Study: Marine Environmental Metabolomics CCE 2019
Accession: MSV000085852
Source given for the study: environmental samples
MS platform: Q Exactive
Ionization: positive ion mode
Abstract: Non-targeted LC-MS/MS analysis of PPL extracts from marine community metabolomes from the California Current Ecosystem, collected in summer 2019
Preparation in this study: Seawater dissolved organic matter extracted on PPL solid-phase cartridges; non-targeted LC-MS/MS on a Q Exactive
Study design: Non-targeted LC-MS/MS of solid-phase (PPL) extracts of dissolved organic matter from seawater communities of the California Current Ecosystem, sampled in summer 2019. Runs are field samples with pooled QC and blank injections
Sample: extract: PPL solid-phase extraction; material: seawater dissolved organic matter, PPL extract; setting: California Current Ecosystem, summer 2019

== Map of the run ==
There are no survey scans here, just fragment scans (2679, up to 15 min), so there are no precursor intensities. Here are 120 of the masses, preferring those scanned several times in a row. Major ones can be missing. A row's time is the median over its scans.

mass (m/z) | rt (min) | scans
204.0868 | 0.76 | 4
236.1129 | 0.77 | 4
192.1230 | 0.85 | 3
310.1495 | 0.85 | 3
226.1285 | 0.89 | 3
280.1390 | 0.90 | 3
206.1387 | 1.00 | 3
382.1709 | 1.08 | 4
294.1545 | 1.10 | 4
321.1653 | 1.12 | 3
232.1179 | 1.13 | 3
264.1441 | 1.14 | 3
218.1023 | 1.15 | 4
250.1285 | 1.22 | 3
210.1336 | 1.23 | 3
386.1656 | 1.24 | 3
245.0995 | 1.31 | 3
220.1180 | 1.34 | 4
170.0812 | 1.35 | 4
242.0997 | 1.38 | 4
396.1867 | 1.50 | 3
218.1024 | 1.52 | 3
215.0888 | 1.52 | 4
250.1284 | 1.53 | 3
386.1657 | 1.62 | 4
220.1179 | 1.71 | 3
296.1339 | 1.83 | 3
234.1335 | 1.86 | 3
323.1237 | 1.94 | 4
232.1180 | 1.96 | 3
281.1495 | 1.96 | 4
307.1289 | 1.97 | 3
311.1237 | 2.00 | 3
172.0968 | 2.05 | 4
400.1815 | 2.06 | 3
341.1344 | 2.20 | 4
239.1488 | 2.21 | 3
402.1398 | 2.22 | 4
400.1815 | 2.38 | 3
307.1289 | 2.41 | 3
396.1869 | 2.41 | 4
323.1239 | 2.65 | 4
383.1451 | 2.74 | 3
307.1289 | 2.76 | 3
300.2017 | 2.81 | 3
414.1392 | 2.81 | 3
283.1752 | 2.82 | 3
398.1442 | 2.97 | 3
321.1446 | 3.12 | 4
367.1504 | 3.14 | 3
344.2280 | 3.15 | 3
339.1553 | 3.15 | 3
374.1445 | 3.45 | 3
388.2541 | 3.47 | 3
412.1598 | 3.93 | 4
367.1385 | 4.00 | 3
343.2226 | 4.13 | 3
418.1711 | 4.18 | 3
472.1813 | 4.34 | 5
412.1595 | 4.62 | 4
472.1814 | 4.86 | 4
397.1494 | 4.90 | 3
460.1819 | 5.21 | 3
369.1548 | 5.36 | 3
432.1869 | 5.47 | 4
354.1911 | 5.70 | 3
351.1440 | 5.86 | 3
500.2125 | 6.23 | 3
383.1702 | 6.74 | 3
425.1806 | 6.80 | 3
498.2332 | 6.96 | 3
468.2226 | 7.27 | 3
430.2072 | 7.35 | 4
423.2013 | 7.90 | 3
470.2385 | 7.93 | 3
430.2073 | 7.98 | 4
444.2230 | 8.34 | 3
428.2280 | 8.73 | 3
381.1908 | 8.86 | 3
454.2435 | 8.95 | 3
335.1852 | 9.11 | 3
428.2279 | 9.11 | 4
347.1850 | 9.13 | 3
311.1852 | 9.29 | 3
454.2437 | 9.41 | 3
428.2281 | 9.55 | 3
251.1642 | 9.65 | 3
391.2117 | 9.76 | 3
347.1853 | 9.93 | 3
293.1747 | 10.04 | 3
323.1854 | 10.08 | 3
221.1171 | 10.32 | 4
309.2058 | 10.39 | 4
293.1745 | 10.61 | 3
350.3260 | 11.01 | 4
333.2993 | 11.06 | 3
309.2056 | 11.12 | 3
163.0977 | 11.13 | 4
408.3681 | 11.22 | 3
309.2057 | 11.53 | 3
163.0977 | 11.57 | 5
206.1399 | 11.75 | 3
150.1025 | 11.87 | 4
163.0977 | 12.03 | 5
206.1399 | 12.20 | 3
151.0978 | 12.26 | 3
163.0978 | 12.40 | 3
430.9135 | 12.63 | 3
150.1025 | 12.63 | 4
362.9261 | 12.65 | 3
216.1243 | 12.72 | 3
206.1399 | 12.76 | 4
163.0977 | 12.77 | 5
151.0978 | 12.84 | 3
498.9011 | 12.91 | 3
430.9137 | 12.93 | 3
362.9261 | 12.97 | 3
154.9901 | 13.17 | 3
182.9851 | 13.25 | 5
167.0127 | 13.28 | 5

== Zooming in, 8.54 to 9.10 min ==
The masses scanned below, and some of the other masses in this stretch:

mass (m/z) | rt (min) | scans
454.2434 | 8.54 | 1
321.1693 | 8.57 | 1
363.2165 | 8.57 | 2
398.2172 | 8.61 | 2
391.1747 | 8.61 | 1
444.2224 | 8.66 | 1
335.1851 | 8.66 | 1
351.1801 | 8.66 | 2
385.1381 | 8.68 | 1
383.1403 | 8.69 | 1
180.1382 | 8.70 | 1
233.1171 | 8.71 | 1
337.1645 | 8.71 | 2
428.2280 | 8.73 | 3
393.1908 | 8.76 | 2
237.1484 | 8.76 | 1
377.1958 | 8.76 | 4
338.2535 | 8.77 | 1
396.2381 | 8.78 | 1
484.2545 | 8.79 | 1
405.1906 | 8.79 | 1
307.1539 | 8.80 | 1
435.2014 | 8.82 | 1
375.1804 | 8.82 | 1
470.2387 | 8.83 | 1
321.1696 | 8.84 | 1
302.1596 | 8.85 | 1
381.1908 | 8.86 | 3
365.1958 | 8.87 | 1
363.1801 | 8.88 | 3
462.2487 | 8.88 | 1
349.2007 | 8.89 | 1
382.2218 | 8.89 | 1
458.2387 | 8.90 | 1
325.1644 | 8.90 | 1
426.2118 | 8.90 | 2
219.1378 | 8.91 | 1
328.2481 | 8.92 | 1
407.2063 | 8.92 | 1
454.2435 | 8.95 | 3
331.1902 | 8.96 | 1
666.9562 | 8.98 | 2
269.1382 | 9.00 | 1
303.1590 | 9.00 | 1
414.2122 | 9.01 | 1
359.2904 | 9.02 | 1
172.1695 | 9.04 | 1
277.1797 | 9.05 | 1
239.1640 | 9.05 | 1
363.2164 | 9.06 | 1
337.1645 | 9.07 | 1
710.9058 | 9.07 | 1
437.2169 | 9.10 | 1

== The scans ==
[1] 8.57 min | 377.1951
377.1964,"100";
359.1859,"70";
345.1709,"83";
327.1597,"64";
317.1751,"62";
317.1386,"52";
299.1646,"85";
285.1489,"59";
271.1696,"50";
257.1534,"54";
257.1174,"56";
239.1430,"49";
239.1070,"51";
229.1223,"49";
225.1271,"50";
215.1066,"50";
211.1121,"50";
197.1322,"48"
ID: C21H29O6+; most likely C21H28O6 as [M+H]+. No structure assigned. (p = 0.89).
Peak assignments:
- 377.1964 precursor
- 359.1859 C21H27O5+ (H2O lost)
- 345.1709 C20H25O5+ (CH4O lost)
- 327.1597 C20H23O4+
- 317.1751 C19H25O4+ (C2H4O2 lost)
- 317.1386 C18H21O5+ (C3H8O lost)
- 299.1646 C19H23O3+ (C2H6O3 lost)
- 285.1489 C18H21O3+ (C3H8O3 lost)
- 271.1696 C18H23O2+
- 257.1174 C16H17O3+
- 239.1430 C17H19O+
- 229.1223 C15H17O2+
- 225.1271 C16H17O+
- 215.1066 C14H15O2+
- 211.1121 C15H15O+
- 197.1322 C15H17+

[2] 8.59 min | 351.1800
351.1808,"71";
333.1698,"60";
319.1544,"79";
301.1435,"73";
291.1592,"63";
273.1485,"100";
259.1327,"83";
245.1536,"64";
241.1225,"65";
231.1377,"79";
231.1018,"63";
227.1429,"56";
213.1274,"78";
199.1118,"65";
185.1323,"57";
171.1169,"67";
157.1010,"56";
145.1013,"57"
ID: C19H27O6+; most likely C19H26O6 as [M+H]+. No structure assigned. (p = 0.87).
Peak assignments:
- 351.1808 precursor
- 333.1698 C19H25O5+ (H2O lost)
- 319.1544 C18H23O5+ (CH4O lost)
- 301.1435 C18H21O4+
- 291.1592 C17H23O4+ (C2H4O2 lost)
- 273.1485 C17H21O3+ (C2H6O3 lost)
- 259.1327 C16H19O3+ (C3H8O3 lost)
- 245.1536 C16H21O2+
- 241.1225 C16H17O2+
- 231.1377 C15H19O2+
- 231.1018 C14H15O3+
- 227.1429 C16H19O+
- 213.1274 C15H17O+
- 199.1118 C14H15O+
- 185.1323 C14H17+
- 171.1169 C13H15+
- 157.1010 C12H13+
- 145.1013 C11H13+

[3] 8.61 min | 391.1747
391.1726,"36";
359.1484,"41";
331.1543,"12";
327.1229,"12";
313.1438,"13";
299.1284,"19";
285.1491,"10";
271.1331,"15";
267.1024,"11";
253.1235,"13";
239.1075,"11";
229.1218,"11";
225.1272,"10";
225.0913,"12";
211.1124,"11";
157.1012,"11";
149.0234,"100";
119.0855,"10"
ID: C21H27O7+; most likely C21H26O7 as [M+H]+. No structure assigned. (p = 0.83).
Peak assignments:
- 391.1726 precursor
- 331.1543 C19H23O5+ (C2H4O2 lost)
- 327.1229 C19H19O5+
- 313.1438 C19H21O4+ (C2H6O3 lost)
- 299.1284 C18H19O4+ (C3H8O3 lost)
- 285.1491 C18H21O3+
- 271.1331 C17H19O3+
- 253.1235 C17H17O2+
- 239.1075 C16H15O2+
- 225.1272 C16H17O+
- 225.0913 C15H13O2+
- 211.1124 C15H15O+
- 157.1012 C12H13+
- 149.0234 C8H5O3+
- 119.0855 C9H11+

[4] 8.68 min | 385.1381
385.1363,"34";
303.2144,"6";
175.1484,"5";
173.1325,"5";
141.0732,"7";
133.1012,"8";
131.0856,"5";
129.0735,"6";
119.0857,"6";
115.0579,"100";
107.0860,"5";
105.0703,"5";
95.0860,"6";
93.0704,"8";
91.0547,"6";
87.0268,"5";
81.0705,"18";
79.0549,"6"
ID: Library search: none. Formula: undetermined. Low-mass fragments fit 133.1012 C10H13+, 131.0856 C10H11+, 119.0857 C9H11+, 95.0860 C7H11+, 93.0704 C7H9+, 91.0547 C7H7+, 81.0705 C6H9+, 79.0549 C6H7+.

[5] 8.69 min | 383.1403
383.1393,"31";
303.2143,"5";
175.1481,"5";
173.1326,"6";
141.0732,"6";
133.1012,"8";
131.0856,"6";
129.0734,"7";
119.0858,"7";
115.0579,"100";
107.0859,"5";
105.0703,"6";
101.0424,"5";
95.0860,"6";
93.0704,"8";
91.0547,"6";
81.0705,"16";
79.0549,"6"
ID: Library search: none. Formula: undetermined. Low-mass fragments fit 173.1326 C13H17+, 133.1012 C10H13+, 131.0856 C10H11+, 119.0858 C9H11+, 107.0859 C8H11+, 105.0703 C8H9+, 95.0860 C7H11+, 93.0704 C7H9+, 91.0547 C7H7+, 81.0705 C6H9+, 79.0549 C6H7+.

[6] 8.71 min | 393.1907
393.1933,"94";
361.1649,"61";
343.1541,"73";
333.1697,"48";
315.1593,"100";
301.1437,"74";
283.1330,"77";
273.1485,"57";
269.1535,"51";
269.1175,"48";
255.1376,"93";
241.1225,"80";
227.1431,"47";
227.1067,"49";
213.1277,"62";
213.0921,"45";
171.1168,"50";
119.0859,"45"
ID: C21H29O7+; most likely C21H28O7 as [M+H]+. No structure assigned. (p = 0.87).
Peak assignments:
- 393.1933 precursor
- 361.1649 C20H25O6+ (CH4O lost)
- 343.1541 C20H23O5+
- 333.1697 C19H25O5+ (C2H4O2 lost)
- 315.1593 C19H23O4+ (C2H6O3 lost)
- 301.1437 C18H21O4+ (C3H8O3 lost)
- 283.1330 C18H19O3+
- 273.1485 C17H21O3+
- 269.1535 C18H21O2+
- 241.1225 C16H17O2+
- 227.1431 C16H19O+
- 227.1067 C15H15O2+
- 213.1277 C15H17O+
- 213.0921 C14H13O2+
- 171.1168 C13H15+
- 119.0859 C9H11+

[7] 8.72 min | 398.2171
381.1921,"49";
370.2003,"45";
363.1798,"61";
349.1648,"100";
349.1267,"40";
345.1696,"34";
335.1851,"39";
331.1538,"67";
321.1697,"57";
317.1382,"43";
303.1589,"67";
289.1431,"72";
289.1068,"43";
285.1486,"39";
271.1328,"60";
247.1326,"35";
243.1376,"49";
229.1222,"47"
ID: C20H32NO7+; most likely C20H28O7 as [M+NH4]+. No structure assigned.

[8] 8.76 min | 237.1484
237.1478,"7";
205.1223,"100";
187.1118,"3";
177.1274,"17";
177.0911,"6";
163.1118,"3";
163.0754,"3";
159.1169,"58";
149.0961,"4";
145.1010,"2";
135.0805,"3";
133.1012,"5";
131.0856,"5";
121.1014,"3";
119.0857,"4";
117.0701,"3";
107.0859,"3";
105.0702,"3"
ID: C14H21O3+; most likely C14H20O3 as [M+H]+. No structure assigned. (p = 0.89).
Peak assignments:
- 237.1478 precursor
- 205.1223 C13H17O2+ (CH4O lost)
- 177.1274 C12H17O+ (C2H4O2 lost)
- 177.0911 C11H13O2+ (C3H8O lost)
- 159.1169 C12H15+ (C2H6O3 lost)
- 133.1012 C10H13+
- 131.0856 C10H11+

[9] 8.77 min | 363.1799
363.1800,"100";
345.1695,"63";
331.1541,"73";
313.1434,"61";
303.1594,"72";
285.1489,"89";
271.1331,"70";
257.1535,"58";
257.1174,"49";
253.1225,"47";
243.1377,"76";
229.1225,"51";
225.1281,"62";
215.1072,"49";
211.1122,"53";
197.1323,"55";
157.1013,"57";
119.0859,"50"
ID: C20H27O6+; most likely C20H26O6 as [M+H]+. No structure assigned. (p = 0.89).
Peak assignments:
- 363.1800 precursor
- 331.1541 C19H23O5+ (CH4O lost)
- 313.1434 C19H21O4+
- 303.1594 C18H23O4+ (C2H4O2 lost)
- 285.1489 C18H21O3+ (C2H6O3 lost)
- 271.1331 C17H19O3+ (C3H8O3 lost)
- 257.1535 C17H21O2+
- 257.1174 C16H17O3+
- 253.1225 C17H17O2+
- 243.1377 C16H19O2+
- 229.1225 C15H17O2+
- 225.1281 C16H17O+
- 215.1072 C14H15O2+
- 211.1122 C15H15O+
- 197.1323 C15H17+
- 157.1013 C12H13+
- 119.0859 C9H11+

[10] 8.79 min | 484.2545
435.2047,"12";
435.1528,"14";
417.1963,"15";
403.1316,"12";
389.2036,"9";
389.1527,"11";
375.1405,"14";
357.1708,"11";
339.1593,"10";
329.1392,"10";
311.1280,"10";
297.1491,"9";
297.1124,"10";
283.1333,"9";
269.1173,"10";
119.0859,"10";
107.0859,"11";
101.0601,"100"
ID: C24H38NO9+; most likely C24H34O9 as [M+NH4]+. No structure assigned. This scan alone may not settle the call. (p = 0.89).
Peak assignments:
- 357.1708 C21H25O5+
- 339.1593 C21H23O4+
- 119.0859 C9H11+
- 107.0859 C8H11+
- 101.0601 C5H9O2+

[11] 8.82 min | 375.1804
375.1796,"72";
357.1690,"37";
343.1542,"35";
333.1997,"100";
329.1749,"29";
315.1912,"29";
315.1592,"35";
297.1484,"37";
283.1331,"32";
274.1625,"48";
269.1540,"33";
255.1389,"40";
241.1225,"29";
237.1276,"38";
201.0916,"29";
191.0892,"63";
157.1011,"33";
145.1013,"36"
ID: Best ion formula, uncertain: C21H27O6+. (p = 0.85).
Peak assignments:
- 375.1796 precursor
- 343.1542 C20H23O5+ (CH4O lost)
- 329.1749 C20H25O4+ (CH2O2 lost)
- 315.1592 C19H23O4+ (C2H4O2 lost)
- 283.1331 C18H19O3+ (C3H8O3 lost)
- 269.1540 C18H21O2+
- 255.1389 C17H19O2+
- 241.1225 C16H17O2+
- 237.1276 C17H17O+
- 201.0916 C13H13O2+
- 157.1011 C12H13+
- 145.1013 C11H13+

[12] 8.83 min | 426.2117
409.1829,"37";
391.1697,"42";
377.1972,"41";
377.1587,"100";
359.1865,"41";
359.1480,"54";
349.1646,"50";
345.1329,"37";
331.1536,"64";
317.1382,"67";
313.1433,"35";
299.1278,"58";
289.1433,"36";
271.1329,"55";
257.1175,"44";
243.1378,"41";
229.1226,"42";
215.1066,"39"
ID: C21H32NO8+; most likely C21H28O8 as [M+NH4]+. No structure assigned.

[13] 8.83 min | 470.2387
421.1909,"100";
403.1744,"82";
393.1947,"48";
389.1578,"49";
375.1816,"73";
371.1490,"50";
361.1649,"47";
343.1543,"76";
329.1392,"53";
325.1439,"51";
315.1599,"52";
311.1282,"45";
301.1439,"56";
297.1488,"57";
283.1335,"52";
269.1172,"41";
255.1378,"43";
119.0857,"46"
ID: C23H36NO9+; most likely C23H32O9 as [M+NH4]+. No structure assigned.

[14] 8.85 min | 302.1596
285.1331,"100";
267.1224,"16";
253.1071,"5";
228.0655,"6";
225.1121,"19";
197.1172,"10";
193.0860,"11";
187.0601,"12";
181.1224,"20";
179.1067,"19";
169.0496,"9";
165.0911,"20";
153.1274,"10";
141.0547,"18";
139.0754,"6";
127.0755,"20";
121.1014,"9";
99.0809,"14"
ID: C14H24NO6+; most likely C14H20O6 as [M+NH4]+. No structure assigned. (p = 0.99).
Peak assignments:
- 253.1071 C13H17O5+
- 225.1121 C12H17O4+ (C2H7NO2 lost)
- 197.1172 C11H17O3+
- 193.0860 C11H13O3+
- 187.0601 C8H11O5+
- 181.1224 C11H17O2+
- 179.1067 C11H15O2+
- 169.0496 C8H9O4+
- 165.0911 C10H13O2+
- 153.1274 C10H17O+
- 141.0547 C7H9O3+
- 139.0754 C8H11O2+
- 127.0755 C7H11O2+
- 121.1014 C9H13+
- 99.0809 C6H11O+

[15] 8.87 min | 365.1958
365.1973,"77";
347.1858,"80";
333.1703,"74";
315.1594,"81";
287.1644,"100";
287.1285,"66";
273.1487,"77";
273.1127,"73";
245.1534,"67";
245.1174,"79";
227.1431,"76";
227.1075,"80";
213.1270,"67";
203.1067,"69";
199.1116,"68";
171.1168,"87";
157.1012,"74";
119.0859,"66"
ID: C20H29O6+; most likely C20H28O6 as [M+H]+. No structure assigned. (p = 0.88).
Peak assignments:
- 365.1973 precursor
- 347.1858 C20H27O5+ (H2O lost)
- 333.1703 C19H25O5+ (CH4O lost)
- 315.1594 C19H23O4+
- 287.1644 C18H23O3+ (C2H6O3 lost)
- 287.1285 C17H19O4+
- 273.1487 C17H21O3+ (C3H8O3 lost)
- 245.1534 C16H21O2+
- 245.1174 C15H17O3+
- 227.1431 C16H19O+
- 203.1067 C13H15O2+
- 199.1116 C14H15O+
- 171.1168 C13H15+
- 157.1012 C12H13+
- 119.0859 C9H11+

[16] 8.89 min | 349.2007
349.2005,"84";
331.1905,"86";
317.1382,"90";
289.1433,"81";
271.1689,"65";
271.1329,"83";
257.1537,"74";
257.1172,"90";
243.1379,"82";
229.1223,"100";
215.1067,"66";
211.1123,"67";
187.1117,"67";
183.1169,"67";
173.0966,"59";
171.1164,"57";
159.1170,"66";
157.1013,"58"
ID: Ion formula C20H29O5+; adduct and structure open. (p = 1.00).
Peak assignments:
- 349.2005 precursor
- 331.1905 C20H27O4+ (H2O lost)
- 271.1329 C17H19O3+
- 257.1537 C17H21O2+ (C3H8O3 lost)
- 243.1379 C16H19O2+
- 229.1223 C15H17O2+
- 215.1067 C14H15O2+
- 187.1117 C13H15O+
- 183.1169 C14H15+
- 173.0966 C12H13O+
- 171.1164 C13H15+
- 159.1170 C12H15+
- 157.1013 C12H13+

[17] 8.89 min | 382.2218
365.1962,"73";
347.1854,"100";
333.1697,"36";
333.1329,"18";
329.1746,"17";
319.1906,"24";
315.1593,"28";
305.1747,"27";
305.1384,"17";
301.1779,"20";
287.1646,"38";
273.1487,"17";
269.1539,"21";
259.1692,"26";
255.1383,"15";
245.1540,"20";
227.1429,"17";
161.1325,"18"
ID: Appears at about the same time as scan 15, and together they fit one molecule, C20H28O6, as [M+H]+ there and [M+NH4]+ here. So this ion is probably C20H32NO6+.
Peak assignments:
- 365.1962 C20H29O6+ (NH3 lost)
- 347.1854 C20H27O5+ (H2O + NH3 lost)
- 333.1697 C19H25O5+
- 319.1906 C19H27O4+ (CH5NO2 lost)
- 315.1593 C19H23O4+
- 305.1747 C18H25O4+ (C2H7NO2 lost)
- 305.1384 C17H21O5+
- 287.1646 C18H23O3+
- 273.1487 C17H21O3+
- 269.1539 C18H21O2+
- 259.1692 C17H23O2+
- 255.1383 C17H19O2+
- 245.1540 C16H21O2+
- 161.1325 C12H17+

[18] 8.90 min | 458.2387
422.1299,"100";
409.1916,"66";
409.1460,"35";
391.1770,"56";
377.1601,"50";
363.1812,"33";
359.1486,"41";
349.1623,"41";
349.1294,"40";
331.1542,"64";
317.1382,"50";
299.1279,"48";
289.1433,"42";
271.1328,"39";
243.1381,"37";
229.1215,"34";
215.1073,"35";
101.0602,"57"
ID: C22H36NO9+; most likely C22H32O9 as [M+NH4]+. No structure assigned.

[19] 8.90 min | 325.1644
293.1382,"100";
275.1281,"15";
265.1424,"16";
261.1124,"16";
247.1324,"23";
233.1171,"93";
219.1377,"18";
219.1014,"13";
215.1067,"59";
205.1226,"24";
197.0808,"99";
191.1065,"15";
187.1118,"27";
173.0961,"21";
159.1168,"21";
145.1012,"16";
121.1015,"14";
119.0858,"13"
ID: C17H25O6+; most likely C17H24O6 as [M+H]+. No structure assigned. (p = 0.96).
Peak assignments:
- 275.1281 C16H19O4+
- 261.1124 C15H17O4+
- 233.1171 C14H17O3+ (C3H8O3 lost)
- 219.1377 C14H19O2+
- 219.1014 C13H15O3+
- 215.1067 C14H15O2+
- 205.1226 C13H17O2+
- 197.0808 C10H13O4+
- 191.1065 C12H15O2+
- 187.1118 C13H15O+
- 173.0961 C12H13O+
- 159.1168 C12H15+
- 145.1012 C11H13+
- 121.1015 C9H13+
- 119.0858 C9H11+

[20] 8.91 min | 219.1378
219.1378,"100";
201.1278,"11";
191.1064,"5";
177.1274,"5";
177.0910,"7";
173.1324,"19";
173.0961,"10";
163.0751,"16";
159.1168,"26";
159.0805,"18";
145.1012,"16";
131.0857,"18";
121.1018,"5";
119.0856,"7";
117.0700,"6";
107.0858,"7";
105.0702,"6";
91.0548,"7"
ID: Ion formula C14H19O2+; adduct and structure open. Possibly formed in the source. (p = 1.00).
Peak assignments:
- 219.1378 precursor
- 201.1278 C14H17O+ (H2O lost)
- 191.1064 C12H15O2+ (C2H4 lost)
- 177.1274 C12H17O+ (C2H2O lost)
- 177.0910 C11H13O2+ (C3H6 lost)
- 173.1324 C13H17+ (CH2O2 lost)
- 173.0961 C12H13O+ (C2H6O lost)
- 163.0751 C10H11O2+ (C4H8 lost)
- 159.1168 C12H15+ (C2H4O2 lost)
- 159.0805 C11H11O+ (C3H8O lost)
- 145.1012 C11H13+ (C3H6O2 lost)
- 131.0857 C10H11+ (C4H8O2 lost)
- 121.1018 C9H13+ (C5H6O2 lost)
- 119.0856 C9H11+
- 117.0700 C9H9+
- 107.0858 C8H11+
- 105.0702 C8H9+
- 91.0548 C7H7+

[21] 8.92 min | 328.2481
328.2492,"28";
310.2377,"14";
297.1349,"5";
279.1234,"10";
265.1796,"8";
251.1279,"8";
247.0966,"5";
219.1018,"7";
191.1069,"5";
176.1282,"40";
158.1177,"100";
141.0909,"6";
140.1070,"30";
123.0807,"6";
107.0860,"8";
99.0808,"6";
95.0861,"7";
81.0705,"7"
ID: [M+H]+ of C18H33NO4; probably CC(C)CC1NC(=O)CCCCCCCC(C)OC(=O)CC1O or a near isomer. (p = 0.76).
Peak assignments:
- 328.2492 precursor
- 310.2377 C18H32NO3+ (H2O lost)
- 176.1282 C8H18NO3+
- 158.1177 C8H16NO2+
- 141.0909 C8H13O2+
- 140.1070 C8H14NO+
- 123.0807 C8H11O+
- 107.0860 C8H11+
- 99.0808 C6H11O+
- 95.0861 C7H11+
- 81.0705 C6H9+

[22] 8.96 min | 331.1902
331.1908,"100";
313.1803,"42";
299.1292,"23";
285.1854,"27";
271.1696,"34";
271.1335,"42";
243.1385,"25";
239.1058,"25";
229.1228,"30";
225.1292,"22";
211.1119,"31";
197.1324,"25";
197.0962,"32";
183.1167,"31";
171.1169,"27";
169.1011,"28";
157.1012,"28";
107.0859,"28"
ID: Ion formula C20H27O4+; adduct and structure open. (p = 1.00).
Peak assignments:
- 331.1908 precursor
- 313.1803 C20H25O3+ (H2O lost)
- 285.1854 C19H25O2+ (CH2O2 lost)
- 271.1696 C18H23O2+ (C2H4O2 lost)
- 271.1335 C17H19O3+ (C3H8O lost)
- 243.1385 C16H19O2+ (C4H8O2 lost)
- 229.1228 C15H17O2+
- 211.1119 C15H15O+
- 197.1324 C15H17+
- 197.0962 C14H13O+
- 183.1167 C14H15+
- 171.1169 C13H15+
- 169.1011 C13H13+
- 157.1012 C12H13+
- 107.0859 C8H11+

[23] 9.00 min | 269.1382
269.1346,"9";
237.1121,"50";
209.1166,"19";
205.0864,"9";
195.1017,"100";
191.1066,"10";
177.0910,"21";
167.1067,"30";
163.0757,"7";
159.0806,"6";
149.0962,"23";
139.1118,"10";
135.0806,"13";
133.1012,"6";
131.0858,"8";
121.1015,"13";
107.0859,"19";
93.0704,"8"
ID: C14H21O5+; most likely C14H20O5 as [M+H]+. No structure assigned. (p = 0.97).
Peak assignments:
- 237.1121 C13H17O4+ (CH4O lost)
- 205.0864 C12H13O3+
- 195.1017 C11H15O3+ (C3H6O2 lost)
- 191.1066 C12H15O2+ (C2H6O3 lost)
- 177.0910 C11H13O2+ (C3H8O3 lost)
- 167.1067 C10H15O2+
- 163.0757 C10H11O2+
- 159.0806 C11H11O+
- 149.0962 C10H13O+
- 139.1118 C9H15O+
- 135.0806 C9H11O+
- 133.1012 C10H13+
- 131.0858 C10H11+
- 121.1015 C9H13+
- 107.0859 C8H11+
- 93.0704 C7H9+

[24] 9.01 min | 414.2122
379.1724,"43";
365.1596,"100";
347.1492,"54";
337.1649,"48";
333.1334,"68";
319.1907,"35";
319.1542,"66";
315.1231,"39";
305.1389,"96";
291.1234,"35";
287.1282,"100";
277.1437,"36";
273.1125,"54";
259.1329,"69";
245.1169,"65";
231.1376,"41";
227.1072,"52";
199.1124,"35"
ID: C20H32NO8+; most likely C20H28O8 as [M+NH4]+. No structure assigned. (p = 0.94).
Peak assignments:
- 365.1596 C19H25O7+
- 347.1492 C19H23O6+
- 337.1649 C18H25O6+ (C2H7NO2 lost)
- 333.1334 C18H21O6+
- 319.1907 C19H27O4+ (CH5NO4 lost)
- 319.1542 C18H23O5+
- 315.1231 C18H19O5+
- 305.1389 C17H21O5+
- 287.1282 C17H19O4+
- 277.1437 C16H21O4+
- 227.1072 C15H15O2+
- 199.1124 C14H15O+

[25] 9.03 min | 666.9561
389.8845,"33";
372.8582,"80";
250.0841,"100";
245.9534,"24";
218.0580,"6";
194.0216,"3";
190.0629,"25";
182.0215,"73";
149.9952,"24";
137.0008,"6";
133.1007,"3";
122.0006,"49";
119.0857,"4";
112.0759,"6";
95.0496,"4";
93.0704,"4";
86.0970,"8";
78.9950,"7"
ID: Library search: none. Formula: undetermined. Low-mass fragments fit 112.0759 C6H10NO+, 86.0970 C5H12N+.

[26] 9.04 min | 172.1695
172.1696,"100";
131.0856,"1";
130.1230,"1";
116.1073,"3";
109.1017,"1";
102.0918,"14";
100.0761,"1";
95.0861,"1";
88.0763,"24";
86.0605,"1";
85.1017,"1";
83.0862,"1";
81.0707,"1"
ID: C10H22NO+; most likely C10H21NO as [M+H]+. No structure assigned. (p = 0.95).
Structure candidates for C10H21NO [M+H]+, most likely first:
- 0.12 Decanamide, CCCCCCCCCC(N)=O
- 0.07 N,N-Dimethyloctanamide, CCCCCCCC(=O)N(C)C
- 0.81 none of these
Peak assignments:
- 172.1696 precursor
- 116.1073 C6H14NO+ (C4H8 lost)
- 102.0918 C5H12NO+ (C5H10 lost)
- 88.0763 C4H10NO+ (C6H12 lost)

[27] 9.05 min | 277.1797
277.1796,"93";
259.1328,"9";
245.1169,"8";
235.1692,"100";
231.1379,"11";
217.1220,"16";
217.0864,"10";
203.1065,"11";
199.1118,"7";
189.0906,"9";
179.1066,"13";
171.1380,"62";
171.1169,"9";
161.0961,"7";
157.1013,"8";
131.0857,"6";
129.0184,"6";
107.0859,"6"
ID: Ion formula C17H25O3+; adduct and structure open. (p = 1.00).
Peak assignments:
- 277.1796 precursor
- 235.1692 C15H23O2+ (C2H2O lost)
- 231.1379 C15H19O2+ (C2H6O lost)
- 217.1220 C14H17O2+ (C3H8O lost)
- 203.1065 C13H15O2+ (C4H10O lost)
- 199.1118 C14H15O+
- 189.0906 C12H13O2+ (C5H12O lost)
- 179.1066 C11H15O2+ (C6H10O lost)
- 171.1380 C10H19O2+
- 171.1169 C13H15+
- 161.0961 C11H13O+
- 157.1013 C12H13+
- 131.0857 C10H11+
- 107.0859 C8H11+

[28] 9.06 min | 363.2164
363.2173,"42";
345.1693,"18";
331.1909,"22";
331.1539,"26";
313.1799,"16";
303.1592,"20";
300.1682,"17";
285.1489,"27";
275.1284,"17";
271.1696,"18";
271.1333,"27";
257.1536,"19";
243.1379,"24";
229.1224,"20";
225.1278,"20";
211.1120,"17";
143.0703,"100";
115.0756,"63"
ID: Ion formula C21H31O5+; adduct and structure open. (p = 1.00).
Peak assignments:
- 363.2173 precursor
- 331.1909 C20H27O4+ (CH4O lost)
- 313.1799 C20H25O3+
- 303.1592 C18H23O4+ (C3H8O lost)
- 285.1489 C18H21O3+
- 275.1284 C16H19O4+ (C5H12O lost)
- 271.1696 C18H23O2+ (C3H8O3 lost)
- 257.1536 C17H21O2+
- 243.1379 C16H19O2+
- 229.1224 C15H17O2+
- 143.0703 C7H11O3+
- 115.0756 C6H11O2+

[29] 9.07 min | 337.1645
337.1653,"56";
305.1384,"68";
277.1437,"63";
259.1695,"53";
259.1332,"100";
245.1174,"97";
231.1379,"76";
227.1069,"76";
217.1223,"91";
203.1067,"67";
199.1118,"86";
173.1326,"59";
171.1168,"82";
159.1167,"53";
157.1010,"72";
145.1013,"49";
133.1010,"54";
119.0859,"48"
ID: Ion formula C18H25O6+; adduct and structure open. (p = 1.00).
Peak assignments:
- 337.1653 precursor
- 305.1384 C17H21O5+ (CH4O lost)
- 277.1437 C16H21O4+ (C2H4O2 lost)
- 259.1695 C17H23O2+ (CH2O4 lost)
- 259.1332 C16H19O3+ (C2H6O3 lost)
- 245.1174 C15H17O3+ (C3H8O3 lost)
- 231.1379 C15H19O2+
- 227.1069 C15H15O2+
- 217.1223 C14H17O2+
- 203.1067 C13H15O2+
- 199.1118 C14H15O+
- 173.1326 C13H17+
- 171.1168 C13H15+
- 159.1167 C12H15+
- 157.1010 C12H13+
- 145.1013 C11H13+
- 133.1010 C10H13+
- 119.0859 C9H11+

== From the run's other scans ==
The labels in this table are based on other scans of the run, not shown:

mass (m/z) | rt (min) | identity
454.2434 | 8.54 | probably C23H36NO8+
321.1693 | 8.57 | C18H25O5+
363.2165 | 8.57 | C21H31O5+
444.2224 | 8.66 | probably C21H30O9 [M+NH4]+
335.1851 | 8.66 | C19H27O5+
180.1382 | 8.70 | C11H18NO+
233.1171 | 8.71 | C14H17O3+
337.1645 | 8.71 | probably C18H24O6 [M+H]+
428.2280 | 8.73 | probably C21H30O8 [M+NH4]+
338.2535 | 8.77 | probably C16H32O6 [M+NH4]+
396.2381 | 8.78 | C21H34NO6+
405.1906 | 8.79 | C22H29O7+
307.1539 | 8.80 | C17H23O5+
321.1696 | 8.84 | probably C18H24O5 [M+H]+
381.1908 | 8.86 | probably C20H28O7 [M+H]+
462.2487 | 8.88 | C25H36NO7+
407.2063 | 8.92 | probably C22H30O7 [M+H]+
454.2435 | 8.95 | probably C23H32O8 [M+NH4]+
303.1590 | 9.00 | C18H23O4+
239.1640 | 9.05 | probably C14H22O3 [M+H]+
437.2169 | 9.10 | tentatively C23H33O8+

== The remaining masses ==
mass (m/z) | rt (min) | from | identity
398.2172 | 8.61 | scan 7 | probably C20H28O7 [M+NH4]+
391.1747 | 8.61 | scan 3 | probably C21H26O7 [M+H]+
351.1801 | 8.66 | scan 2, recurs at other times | probably C19H26O6 [M+H]+ (perhaps background, or a peak's tail)
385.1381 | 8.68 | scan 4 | no label
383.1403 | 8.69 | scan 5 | no label
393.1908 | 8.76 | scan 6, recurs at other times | probably C21H28O7 [M+H]+ (perhaps background, or a peak's tail)
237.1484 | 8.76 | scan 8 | probably C14H20O3 [M+H]+
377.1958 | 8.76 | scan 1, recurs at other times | probably C21H28O6 [M+H]+ (perhaps background, or a peak's tail)
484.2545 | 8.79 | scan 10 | probably C24H34O9 [M+NH4]+
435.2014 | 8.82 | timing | probably [M+H-H2O]+ of the molecule that gives 470.2387 (C23H32O9)
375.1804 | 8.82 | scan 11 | tentatively C21H27O6+
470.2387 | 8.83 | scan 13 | probably C23H32O9 [M+NH4]+
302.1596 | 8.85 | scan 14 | probably C14H20O6 [M+NH4]+
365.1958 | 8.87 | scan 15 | probably C20H28O6 [M+H]+
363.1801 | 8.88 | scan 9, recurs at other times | probably C20H26O6 [M+H]+ (perhaps background, or a peak's tail)
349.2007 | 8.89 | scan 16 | C20H29O5+
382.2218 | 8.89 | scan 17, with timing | probably [M+NH4]+ of the molecule that gives 365.1958 (C20H28O6)
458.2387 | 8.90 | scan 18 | probably C22H32O9 [M+NH4]+
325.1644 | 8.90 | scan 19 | probably C17H24O6 [M+H]+
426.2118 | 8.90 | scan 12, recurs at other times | probably C21H28O8 [M+NH4]+ (perhaps background, or a peak's tail)
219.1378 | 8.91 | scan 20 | C14H19O2+
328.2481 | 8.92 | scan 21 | likely CC(C)CC1NC(=O)CCCCCCCC(C)OC(=O)CC1O or an isomer, C18H33NO4 [M+H]+
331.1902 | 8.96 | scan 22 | C20H27O4+
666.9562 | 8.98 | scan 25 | no label
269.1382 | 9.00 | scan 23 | probably C14H20O5 [M+H]+
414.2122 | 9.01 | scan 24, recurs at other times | probably C20H28O8 [M+NH4]+ (perhaps background, or a peak's tail)
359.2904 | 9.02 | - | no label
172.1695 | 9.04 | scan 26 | probably C10H21NO [M+H]+
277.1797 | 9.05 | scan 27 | C17H25O3+
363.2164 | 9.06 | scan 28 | C21H31O5+
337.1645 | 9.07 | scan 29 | C18H25O6+
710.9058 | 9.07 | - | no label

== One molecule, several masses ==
- At 8.83 min, 2 masses probably come from one molecule, C23H32O9: 470.2387 [M+NH4]+ and 435.2014 [M+H-H2O]+.
- At 8.87 min, 2 masses probably come from one molecule, C20H28O6: 365.1958 [M+H]+ and 382.2218 [M+NH4]+.